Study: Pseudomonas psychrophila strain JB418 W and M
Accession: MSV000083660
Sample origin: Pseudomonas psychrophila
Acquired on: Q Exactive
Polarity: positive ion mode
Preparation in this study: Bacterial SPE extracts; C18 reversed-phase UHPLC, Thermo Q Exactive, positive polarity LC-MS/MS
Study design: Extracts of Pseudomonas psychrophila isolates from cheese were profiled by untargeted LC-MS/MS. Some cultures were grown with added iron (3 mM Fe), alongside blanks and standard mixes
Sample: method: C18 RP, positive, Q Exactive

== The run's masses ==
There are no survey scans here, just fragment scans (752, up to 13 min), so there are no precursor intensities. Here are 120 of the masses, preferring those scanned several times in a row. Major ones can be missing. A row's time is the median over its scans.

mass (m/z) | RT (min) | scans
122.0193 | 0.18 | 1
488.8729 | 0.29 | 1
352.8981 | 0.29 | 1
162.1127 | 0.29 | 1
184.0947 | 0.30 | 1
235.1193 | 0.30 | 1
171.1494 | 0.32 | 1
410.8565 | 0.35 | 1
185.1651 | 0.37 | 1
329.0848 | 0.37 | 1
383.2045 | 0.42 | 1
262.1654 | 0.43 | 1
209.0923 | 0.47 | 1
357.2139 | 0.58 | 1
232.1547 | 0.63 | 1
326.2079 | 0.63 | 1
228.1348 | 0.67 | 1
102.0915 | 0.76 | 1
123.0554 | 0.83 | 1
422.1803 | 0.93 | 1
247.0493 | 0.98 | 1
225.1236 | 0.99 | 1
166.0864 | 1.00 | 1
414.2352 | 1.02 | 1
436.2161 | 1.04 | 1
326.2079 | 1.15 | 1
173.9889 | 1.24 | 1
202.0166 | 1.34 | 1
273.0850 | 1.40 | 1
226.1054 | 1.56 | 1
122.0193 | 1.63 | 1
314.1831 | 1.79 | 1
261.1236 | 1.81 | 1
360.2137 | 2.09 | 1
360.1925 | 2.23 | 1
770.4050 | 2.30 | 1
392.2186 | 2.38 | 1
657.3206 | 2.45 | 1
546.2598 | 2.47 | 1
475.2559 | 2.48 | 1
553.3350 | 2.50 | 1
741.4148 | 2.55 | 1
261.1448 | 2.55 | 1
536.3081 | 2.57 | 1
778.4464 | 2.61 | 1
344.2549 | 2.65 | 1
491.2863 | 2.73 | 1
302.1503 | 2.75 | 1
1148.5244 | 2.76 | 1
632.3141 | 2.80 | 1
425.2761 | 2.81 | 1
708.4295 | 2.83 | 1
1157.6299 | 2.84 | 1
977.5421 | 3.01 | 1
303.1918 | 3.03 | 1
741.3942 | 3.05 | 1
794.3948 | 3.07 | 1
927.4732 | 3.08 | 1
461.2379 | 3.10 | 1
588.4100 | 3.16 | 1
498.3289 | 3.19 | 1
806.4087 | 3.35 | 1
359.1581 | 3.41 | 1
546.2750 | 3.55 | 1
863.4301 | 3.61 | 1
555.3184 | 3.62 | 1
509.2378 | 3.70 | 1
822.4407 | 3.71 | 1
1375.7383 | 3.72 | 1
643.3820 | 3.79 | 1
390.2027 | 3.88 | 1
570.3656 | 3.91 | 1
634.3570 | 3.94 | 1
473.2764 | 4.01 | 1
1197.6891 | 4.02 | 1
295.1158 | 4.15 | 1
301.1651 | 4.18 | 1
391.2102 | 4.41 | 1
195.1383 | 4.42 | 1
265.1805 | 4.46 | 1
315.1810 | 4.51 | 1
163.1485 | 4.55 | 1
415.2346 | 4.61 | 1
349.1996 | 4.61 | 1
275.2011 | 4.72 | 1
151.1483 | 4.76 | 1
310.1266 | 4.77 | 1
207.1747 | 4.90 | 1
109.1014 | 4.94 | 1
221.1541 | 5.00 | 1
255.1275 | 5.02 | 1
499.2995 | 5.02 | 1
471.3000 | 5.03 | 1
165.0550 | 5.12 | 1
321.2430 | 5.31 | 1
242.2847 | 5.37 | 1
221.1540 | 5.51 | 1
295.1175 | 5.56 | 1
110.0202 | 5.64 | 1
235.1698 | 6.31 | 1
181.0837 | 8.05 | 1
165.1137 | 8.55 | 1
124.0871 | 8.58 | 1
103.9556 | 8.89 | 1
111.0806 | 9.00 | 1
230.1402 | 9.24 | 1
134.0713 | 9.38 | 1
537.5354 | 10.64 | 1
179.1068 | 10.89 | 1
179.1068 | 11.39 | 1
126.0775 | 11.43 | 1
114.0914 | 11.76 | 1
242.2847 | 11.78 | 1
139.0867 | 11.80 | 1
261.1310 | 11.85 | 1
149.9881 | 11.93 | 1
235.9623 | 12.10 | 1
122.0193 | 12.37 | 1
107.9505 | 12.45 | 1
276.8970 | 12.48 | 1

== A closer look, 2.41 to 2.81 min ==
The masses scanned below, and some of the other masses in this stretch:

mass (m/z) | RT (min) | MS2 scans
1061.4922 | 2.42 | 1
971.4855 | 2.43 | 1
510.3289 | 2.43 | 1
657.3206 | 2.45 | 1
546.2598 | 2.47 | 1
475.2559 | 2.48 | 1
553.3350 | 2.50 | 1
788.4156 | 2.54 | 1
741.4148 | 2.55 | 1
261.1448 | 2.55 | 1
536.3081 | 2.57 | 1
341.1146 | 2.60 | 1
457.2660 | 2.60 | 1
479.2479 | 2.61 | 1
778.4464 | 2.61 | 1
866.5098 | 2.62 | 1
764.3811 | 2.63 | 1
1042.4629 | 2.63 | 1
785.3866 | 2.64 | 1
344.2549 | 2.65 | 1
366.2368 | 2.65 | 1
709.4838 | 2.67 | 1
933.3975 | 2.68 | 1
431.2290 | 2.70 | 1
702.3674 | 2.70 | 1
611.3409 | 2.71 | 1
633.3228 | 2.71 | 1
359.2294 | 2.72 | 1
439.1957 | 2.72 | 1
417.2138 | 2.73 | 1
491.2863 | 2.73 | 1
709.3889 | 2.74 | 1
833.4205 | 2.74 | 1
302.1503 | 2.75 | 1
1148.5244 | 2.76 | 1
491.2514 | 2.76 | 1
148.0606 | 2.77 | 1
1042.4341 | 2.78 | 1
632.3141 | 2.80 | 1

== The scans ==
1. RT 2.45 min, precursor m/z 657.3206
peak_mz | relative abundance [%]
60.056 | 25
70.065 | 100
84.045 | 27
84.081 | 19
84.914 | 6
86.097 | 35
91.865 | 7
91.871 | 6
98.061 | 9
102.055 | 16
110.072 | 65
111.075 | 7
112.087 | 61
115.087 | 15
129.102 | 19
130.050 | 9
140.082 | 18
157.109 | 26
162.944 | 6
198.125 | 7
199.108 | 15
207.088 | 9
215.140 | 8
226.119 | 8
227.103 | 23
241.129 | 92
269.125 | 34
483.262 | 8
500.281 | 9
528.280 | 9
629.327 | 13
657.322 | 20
Level 4: C23H50FN4O16+.

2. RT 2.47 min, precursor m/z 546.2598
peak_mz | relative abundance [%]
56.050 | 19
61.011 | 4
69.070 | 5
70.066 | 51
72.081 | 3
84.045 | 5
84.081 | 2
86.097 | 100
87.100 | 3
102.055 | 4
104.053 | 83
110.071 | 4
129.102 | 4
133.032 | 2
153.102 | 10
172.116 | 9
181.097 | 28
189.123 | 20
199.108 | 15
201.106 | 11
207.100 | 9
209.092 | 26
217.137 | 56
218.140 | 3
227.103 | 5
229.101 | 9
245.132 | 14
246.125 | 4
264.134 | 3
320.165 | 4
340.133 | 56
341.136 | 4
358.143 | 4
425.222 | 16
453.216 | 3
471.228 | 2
Ion C23H40N5O8S+, likely [M+H]+ of C23H39N5O8S; structure open. Confidence 0.98.
Chance of each structure for C23H39N5O8S [M+H]+:
CSCCC(NC(=O)C1CCCN1C(=O)C(N)CCC(=O)O)C(=O)NC(CC(C)C)C(=O)NCC(=O)O (in silico): 0.12
CCC(C)C(NC(=O)C(CCSC)NC(=O)C1CCCN1C(=O)C(N)CCC(=O)O)C(=O)NCC(=O)O (in silico): 0.04
other: 0.84

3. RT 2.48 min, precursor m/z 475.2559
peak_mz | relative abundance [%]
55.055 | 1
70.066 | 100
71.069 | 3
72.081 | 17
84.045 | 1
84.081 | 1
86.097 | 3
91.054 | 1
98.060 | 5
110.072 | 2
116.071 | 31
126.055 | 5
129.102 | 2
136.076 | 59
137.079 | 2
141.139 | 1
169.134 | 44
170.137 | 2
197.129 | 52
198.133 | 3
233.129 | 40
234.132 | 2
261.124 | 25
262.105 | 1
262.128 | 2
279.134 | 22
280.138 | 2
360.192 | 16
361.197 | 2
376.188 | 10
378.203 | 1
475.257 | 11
Ion C24H35N4O6+, likely [M+H]+ of C24H34N4O6; structure open. Confidence 1.00.
Chance of each structure for C24H34N4O6 [M+H]+:
CC(C)C(N)C(=O)N1CCCC1C(=O)NC(Cc1ccc(O)cc1)C(=O)N1CCCC1C(=O)O (in silico): 0.22
other: 0.78

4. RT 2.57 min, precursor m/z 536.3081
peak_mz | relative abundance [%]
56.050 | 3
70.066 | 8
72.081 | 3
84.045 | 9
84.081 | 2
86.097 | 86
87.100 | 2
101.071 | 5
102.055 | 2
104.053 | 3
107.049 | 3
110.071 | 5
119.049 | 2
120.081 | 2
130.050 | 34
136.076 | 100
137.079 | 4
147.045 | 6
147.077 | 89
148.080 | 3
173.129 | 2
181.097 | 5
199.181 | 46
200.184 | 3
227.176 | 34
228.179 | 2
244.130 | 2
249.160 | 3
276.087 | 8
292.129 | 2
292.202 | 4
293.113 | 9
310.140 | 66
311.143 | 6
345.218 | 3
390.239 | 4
Ion C26H42N5O7+, likely [M+H]+ of C26H41N5O7; structure open. Confidence 1.00. Likely class: Polypeptides.

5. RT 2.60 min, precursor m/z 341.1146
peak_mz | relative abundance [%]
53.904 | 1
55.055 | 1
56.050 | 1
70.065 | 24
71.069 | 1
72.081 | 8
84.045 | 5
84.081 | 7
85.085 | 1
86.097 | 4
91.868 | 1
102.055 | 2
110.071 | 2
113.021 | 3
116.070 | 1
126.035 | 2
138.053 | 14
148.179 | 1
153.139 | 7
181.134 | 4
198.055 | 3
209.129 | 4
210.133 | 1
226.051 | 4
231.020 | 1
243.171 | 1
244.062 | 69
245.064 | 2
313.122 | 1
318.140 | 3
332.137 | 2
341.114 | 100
Ion C13H22N2NaO5S+, likely [M+Na]+ of C13H22N2O5S; structure open. This ion alone may not settle the call. Confidence 0.92.

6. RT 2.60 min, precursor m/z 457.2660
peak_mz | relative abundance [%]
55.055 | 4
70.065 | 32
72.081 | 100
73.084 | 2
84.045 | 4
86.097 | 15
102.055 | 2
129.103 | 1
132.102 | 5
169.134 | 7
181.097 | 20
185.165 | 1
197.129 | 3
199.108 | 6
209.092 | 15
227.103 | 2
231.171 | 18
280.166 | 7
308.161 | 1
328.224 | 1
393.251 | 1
Ion C21H37N4O7+, likely [M+H]+ of C21H36N4O7; structure open. Confidence 1.00. Likely class: Polypeptides.
Chance of each structure for C21H36N4O7 [M+H]+:
CC(C)CC(NC(=O)C(NC(=O)C1CCCN1C(=O)C(N)CCC(=O)O)C(C)C)C(=O)O (in silico): 0.13
CCC(C)C(NC(=O)C(NC(=O)C1CCCN1C(=O)C(N)CCC(=O)O)C(C)C)C(=O)O (in silico): 0.06
other: 0.81

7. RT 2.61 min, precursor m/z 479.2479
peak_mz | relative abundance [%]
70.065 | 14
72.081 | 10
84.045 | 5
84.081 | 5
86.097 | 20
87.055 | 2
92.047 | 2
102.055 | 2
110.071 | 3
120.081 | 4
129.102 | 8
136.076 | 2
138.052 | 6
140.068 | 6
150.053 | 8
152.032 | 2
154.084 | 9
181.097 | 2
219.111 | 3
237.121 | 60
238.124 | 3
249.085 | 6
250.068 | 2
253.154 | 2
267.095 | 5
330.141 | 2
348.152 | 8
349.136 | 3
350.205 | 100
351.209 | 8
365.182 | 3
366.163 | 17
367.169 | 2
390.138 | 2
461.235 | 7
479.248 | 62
Comes out with scan 6, and together they fit one molecule, C21H36N4O7, as [M+H]+ there and [M+Na]+ here. So this ion is probably C21H36N4NaO7+.

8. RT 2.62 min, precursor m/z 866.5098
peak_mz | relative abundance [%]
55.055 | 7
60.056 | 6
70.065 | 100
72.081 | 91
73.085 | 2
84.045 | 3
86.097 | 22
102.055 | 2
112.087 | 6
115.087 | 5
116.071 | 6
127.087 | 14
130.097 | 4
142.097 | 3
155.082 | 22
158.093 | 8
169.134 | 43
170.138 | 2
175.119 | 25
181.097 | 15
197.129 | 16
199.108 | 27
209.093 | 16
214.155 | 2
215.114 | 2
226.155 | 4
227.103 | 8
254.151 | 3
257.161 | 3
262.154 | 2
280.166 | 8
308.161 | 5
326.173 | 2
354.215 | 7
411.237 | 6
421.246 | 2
The ion is C39H68N11O11+. Confidence 0.94.

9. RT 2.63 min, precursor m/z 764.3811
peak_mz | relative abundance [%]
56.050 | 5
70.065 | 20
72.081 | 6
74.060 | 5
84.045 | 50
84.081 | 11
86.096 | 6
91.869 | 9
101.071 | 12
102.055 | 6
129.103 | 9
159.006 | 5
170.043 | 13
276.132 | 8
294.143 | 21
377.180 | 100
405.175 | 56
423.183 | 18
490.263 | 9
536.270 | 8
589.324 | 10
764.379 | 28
Tentatively CCC(C)C(NC(=O)C(CCC(=O)O)NC(=O)CNC(=O)C1CCCN1C(=O)C(N)C(C)C)C(=O)NC(C(=O)NC(CCC(=O)O)C(=O)O)C(C)C or a related isomer (C33H55N7O12, [M+Na]+). This ion alone may not settle the call. Confidence 0.51.

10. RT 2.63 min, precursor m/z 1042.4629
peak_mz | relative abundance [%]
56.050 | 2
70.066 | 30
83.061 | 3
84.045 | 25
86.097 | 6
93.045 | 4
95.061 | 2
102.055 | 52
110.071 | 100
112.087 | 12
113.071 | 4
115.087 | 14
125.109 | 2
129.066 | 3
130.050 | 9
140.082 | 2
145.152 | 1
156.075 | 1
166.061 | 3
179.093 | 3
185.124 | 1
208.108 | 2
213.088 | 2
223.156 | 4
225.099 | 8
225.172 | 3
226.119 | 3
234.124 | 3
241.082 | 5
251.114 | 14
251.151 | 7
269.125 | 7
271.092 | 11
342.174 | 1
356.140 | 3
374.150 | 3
By mass alone: 115.087 C5H11N2O+, 110.071 C5H8N3+, 102.055 C4H8NO2+, 84.045 C4H6NO+, 70.066 C4H8N+. Possible markers: 110.071 (histidine immonium), 84.045 (glutamate or glutamine fragment), 70.066 (proline immonium).

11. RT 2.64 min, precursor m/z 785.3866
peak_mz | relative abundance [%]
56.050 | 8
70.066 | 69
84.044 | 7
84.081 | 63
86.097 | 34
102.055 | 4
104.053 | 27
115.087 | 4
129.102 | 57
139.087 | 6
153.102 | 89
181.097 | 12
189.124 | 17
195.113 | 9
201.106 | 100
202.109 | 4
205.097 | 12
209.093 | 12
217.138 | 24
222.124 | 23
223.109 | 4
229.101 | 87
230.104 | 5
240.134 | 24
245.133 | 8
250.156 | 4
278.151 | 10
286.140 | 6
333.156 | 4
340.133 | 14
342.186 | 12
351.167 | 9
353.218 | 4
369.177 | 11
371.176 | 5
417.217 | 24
Ion C34H57N8O11S+, likely [M+H]+ of C34H56N8O11S; structure open. Confidence 0.94. Likely class: Polypeptides.

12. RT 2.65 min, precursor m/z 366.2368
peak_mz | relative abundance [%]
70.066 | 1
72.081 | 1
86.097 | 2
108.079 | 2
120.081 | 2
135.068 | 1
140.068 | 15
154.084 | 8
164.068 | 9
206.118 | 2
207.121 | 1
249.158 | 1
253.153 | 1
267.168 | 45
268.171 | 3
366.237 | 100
Ion C17H33N3NaO4+, likely [M+Na]+ of C17H33N3O4; structure open. Confidence 0.98.

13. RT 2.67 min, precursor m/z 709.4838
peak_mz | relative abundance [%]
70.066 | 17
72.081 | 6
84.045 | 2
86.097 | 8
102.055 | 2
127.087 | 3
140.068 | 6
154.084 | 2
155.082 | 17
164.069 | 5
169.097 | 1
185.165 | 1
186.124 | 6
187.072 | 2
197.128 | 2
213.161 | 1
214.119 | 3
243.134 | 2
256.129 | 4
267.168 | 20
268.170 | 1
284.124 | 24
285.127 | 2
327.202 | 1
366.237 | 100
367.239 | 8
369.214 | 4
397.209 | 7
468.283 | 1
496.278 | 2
Elutes with scan 12, and together they fit one molecule, C17H33N3O4, as [M+Na]+ there and [2M+Na]+ here. That would make the ion C34H66N6NaO8+.

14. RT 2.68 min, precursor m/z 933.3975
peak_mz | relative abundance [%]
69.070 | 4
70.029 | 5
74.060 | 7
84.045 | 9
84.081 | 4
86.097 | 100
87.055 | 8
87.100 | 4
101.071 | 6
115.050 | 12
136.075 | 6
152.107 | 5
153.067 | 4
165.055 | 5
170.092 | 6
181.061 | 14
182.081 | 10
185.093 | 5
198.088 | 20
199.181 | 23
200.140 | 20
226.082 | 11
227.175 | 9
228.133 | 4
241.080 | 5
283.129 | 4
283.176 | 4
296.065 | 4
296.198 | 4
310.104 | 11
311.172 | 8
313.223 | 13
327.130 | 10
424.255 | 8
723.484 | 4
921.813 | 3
By mass alone: 115.050 C4H7N2O2+, 87.055 C3H7N2O+, 86.097 C5H12N+, 84.045 C4H6NO+, 74.060 C3H8NO+. Possible markers: 86.097 (leucine or isoleucine immonium).

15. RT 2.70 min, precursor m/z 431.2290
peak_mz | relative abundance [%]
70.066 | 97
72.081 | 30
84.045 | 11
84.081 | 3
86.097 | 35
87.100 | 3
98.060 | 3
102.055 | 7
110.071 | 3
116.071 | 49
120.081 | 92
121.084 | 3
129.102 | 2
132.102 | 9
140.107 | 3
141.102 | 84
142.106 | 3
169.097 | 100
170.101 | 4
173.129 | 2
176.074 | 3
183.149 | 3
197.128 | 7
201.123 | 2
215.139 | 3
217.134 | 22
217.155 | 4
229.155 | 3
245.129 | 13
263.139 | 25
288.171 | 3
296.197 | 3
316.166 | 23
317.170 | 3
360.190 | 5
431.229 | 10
Ion C22H31N4O5+, likely [M+H]+ of C22H30N4O5; structure open. Confidence 0.97.
Chance of each structure for C22H30N4O5 [M+H]+:
CC(N)C(=O)N1CCCC1C(=O)NC(Cc1ccccc1)C(=O)N1CCCC1C(=O)O (in silico): 0.22
other: 0.78

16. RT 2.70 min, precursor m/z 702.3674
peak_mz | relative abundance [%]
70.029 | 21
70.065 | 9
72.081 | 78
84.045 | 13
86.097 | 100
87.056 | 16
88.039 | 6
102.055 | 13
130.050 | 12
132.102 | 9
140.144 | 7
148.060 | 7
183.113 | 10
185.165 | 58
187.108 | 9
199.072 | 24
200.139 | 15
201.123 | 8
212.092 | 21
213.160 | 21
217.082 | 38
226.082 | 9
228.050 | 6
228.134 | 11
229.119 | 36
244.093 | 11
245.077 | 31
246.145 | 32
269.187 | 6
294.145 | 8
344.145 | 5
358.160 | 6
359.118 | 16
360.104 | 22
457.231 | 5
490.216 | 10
Ion C30H52N7O12+, likely [M+H]+ of C30H51N7O12; structure open. Confidence 1.00.

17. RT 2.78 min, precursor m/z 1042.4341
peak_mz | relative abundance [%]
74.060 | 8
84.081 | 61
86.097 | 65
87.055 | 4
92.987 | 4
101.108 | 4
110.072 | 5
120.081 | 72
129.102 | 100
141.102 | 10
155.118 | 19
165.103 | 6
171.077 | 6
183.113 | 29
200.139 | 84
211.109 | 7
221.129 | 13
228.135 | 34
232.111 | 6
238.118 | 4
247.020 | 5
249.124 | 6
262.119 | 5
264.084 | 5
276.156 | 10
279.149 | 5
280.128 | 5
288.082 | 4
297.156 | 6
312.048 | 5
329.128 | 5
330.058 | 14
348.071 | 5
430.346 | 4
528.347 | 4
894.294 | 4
By mass alone: 155.118 C8H15N2O+, 129.102 C6H13N2O+, 120.081 C8H10N+, 86.097 C5H12N+, 84.081 C5H10N+. Possible markers: 120.081 (phenylalanine immonium), 86.097 (leucine or isoleucine immonium), 84.081 (lysine or pipecolate immonium).

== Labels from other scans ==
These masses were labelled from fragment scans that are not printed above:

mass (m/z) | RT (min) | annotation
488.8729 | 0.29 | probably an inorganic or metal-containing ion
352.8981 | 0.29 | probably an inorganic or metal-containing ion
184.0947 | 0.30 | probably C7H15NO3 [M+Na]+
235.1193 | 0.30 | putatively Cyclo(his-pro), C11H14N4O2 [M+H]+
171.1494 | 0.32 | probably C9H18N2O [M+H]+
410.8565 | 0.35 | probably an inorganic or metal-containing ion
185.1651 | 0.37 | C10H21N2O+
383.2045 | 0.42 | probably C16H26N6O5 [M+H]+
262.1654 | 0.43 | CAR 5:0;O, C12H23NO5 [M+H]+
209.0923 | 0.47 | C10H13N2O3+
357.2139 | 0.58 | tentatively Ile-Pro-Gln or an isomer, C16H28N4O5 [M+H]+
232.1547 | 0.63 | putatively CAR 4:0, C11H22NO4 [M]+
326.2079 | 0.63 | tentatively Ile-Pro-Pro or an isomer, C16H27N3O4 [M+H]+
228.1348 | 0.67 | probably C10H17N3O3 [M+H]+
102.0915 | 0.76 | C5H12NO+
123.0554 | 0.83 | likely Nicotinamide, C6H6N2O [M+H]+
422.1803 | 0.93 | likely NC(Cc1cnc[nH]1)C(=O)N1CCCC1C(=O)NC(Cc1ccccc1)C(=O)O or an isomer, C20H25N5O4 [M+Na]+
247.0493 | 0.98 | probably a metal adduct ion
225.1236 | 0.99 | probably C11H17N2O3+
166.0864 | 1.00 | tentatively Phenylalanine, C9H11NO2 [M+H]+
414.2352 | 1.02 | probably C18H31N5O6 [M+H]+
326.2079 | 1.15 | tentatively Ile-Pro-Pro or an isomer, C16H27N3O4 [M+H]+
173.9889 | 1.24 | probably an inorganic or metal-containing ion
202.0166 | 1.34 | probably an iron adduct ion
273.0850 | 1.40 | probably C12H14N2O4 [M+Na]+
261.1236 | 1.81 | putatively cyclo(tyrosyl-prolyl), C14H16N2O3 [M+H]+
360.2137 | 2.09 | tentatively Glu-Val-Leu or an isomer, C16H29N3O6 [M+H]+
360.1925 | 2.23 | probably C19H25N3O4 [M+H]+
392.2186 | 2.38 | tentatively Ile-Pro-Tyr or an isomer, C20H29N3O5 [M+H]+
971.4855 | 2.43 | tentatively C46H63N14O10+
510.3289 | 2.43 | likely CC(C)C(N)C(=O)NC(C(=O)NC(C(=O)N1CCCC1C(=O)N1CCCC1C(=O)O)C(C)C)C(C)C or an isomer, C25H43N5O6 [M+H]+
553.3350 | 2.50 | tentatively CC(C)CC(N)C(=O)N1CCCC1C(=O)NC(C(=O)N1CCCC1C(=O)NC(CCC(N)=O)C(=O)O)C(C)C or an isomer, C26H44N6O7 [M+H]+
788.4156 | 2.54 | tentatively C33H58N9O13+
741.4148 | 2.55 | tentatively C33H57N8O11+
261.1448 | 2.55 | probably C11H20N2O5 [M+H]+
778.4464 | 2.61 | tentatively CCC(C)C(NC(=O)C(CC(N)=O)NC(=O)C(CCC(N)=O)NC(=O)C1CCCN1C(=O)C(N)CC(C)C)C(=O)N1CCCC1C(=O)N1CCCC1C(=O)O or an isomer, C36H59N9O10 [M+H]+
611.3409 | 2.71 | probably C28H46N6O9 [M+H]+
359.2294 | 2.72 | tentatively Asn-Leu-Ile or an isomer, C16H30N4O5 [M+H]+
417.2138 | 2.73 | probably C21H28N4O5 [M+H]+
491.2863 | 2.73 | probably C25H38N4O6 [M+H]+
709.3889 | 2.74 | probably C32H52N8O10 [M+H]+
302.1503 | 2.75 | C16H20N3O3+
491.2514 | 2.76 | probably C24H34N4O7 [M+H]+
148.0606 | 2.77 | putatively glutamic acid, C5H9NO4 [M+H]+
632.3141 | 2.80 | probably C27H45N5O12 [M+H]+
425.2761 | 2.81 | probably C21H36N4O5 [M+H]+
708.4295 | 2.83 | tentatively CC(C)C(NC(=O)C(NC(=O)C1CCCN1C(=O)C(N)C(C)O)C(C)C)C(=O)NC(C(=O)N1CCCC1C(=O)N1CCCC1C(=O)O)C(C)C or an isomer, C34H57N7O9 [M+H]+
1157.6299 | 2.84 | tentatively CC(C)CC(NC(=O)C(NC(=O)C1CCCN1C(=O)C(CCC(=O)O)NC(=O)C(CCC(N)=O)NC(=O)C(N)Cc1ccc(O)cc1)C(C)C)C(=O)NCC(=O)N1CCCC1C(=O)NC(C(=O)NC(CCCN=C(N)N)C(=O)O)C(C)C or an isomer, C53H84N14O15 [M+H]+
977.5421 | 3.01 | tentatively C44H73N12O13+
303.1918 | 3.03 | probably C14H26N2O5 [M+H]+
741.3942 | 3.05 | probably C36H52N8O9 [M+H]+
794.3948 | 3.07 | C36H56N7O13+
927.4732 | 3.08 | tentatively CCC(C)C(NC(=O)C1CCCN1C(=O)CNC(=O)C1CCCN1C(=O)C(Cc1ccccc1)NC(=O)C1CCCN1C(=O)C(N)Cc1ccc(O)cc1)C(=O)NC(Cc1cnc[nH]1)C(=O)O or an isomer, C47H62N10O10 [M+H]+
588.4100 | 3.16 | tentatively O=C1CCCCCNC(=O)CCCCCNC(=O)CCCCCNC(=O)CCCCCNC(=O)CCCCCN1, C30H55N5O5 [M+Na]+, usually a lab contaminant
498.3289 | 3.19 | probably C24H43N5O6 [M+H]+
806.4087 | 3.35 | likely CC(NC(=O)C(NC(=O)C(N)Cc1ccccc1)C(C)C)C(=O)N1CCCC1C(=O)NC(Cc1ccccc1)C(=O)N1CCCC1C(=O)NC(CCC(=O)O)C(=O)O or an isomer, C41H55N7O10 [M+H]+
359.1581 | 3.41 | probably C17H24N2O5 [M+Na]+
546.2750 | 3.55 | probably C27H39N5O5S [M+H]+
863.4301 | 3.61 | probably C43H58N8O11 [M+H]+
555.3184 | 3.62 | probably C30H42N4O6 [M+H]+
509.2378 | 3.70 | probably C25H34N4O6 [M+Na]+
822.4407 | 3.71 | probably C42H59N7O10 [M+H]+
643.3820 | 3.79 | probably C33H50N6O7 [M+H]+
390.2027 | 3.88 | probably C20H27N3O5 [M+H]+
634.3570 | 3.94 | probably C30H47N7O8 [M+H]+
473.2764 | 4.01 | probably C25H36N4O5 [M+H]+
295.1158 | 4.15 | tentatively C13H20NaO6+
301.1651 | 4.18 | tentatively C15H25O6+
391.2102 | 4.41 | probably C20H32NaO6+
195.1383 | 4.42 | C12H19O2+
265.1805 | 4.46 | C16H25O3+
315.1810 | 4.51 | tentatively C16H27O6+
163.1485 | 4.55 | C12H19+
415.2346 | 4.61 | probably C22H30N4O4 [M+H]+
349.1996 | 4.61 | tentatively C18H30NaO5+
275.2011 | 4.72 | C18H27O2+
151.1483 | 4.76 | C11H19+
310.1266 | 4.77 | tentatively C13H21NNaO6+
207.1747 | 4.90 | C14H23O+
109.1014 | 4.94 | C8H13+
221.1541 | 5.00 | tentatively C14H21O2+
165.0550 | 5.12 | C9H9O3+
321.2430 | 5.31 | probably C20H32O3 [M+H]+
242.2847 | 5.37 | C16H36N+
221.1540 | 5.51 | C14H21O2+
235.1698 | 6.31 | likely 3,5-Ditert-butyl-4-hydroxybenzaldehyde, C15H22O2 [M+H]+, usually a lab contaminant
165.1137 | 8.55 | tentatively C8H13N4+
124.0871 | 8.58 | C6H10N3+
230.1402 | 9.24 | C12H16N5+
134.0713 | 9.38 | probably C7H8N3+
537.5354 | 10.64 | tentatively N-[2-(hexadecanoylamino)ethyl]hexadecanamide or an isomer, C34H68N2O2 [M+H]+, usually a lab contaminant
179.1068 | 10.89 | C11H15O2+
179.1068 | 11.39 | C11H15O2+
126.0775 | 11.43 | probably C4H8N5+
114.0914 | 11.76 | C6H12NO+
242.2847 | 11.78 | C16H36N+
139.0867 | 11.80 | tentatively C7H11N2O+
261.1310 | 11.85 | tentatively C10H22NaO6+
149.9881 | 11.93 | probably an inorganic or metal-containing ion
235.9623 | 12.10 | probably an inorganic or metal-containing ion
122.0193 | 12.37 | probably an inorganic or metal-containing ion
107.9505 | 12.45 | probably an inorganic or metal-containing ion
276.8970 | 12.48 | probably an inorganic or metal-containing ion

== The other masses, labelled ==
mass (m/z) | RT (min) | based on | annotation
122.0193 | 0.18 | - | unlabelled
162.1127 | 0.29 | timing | probably [M+H]+ of the molecule that gives 184.0947 (C7H15NO3)
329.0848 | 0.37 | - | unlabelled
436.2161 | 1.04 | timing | probably [M+Na]+ of the molecule that gives 414.2352 (C18H31N5O6)
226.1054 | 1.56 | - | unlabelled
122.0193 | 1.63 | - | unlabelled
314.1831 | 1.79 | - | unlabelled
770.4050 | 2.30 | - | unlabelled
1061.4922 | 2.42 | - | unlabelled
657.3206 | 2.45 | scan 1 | C23H50FN4O16+
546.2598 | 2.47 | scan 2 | probably C23H39N5O8S [M+H]+
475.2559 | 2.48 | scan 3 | probably C24H34N4O6 [M+H]+
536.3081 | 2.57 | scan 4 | probably C26H41N5O7 [M+H]+
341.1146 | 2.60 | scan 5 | probably C13H22N2O5S [M+Na]+
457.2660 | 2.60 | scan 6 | probably C21H36N4O7 [M+H]+
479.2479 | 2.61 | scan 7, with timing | probably [M+Na]+ of the molecule that gives 457.2660 (C21H36N4O7)
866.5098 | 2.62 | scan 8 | C39H68N11O11+
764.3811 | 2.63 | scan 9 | tentatively CCC(C)C(NC(=O)C(CCC(=O)O)NC(=O)CNC(=O)C1CCCN1C(=O)C(N)C(C)C)C(=O)NC(C(=O)NC(CCC(=O)O)C(=O)O)C(C)C or an isomer, C33H55N7O12 [M+Na]+
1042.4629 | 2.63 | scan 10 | unlabelled
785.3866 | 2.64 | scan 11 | probably C34H56N8O11S [M+H]+
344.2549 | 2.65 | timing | probably [M+H]+ of the molecule that gives 366.2368 (C17H33N3O4)
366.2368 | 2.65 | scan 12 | probably C17H33N3O4 [M+Na]+
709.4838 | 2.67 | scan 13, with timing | probably [2M+Na]+ of the molecule that gives 366.2368 (C17H33N3O4)
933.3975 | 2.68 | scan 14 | unlabelled
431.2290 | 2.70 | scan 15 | probably C22H30N4O5 [M+H]+
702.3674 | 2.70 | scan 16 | probably C30H51N7O12 [M+H]+
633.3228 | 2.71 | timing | probably [M+Na]+ of the molecule that gives 611.3409 (C28H46N6O9)
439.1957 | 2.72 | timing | probably [M+Na]+ of the molecule that gives 417.2138 (C21H28N4O5)
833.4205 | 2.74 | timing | probably [2M+H]+ of the molecule that gives 417.2138 (C21H28N4O5)
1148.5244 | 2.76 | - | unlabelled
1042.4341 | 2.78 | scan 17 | unlabelled
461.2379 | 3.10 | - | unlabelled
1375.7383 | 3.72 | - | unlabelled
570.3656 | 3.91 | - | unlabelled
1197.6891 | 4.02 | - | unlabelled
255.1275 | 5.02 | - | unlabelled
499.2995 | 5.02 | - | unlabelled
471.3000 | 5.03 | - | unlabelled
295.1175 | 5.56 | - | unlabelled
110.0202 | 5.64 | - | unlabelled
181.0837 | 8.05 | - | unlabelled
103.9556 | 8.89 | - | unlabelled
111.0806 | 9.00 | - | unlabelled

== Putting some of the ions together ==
- At 0.30 min, 2 masses probably come from one molecule, C7H15NO3: 184.0947 [M+Na]+ and 162.1127 [M+H]+.
- At 1.02 min, 2 masses probably come from one molecule, C18H31N5O6: 414.2352 [M+H]+ and 436.2161 [M+Na]+.
- At 2.60 min, 2 masses probably come from one molecule, C21H36N4O7: 457.2660 [M+H]+ and 479.2479 [M+Na]+.
- At 2.65 min, 3 masses probably come from one molecule, C17H33N3O4: 366.2368 [M+Na]+, 344.2549 [M+H]+ and 709.4838 [2M+Na]+.
- At 2.71 min, 2 masses probably come from one molecule, C28H46N6O9: 611.3409 [M+H]+ and 633.3228 [M+Na]+.
- At 2.73 min, 3 masses probably come from one molecule, C21H28N4O5: 417.2138 [M+H]+, 439.1957 [M+Na]+ and 833.4205 [2M+H]+.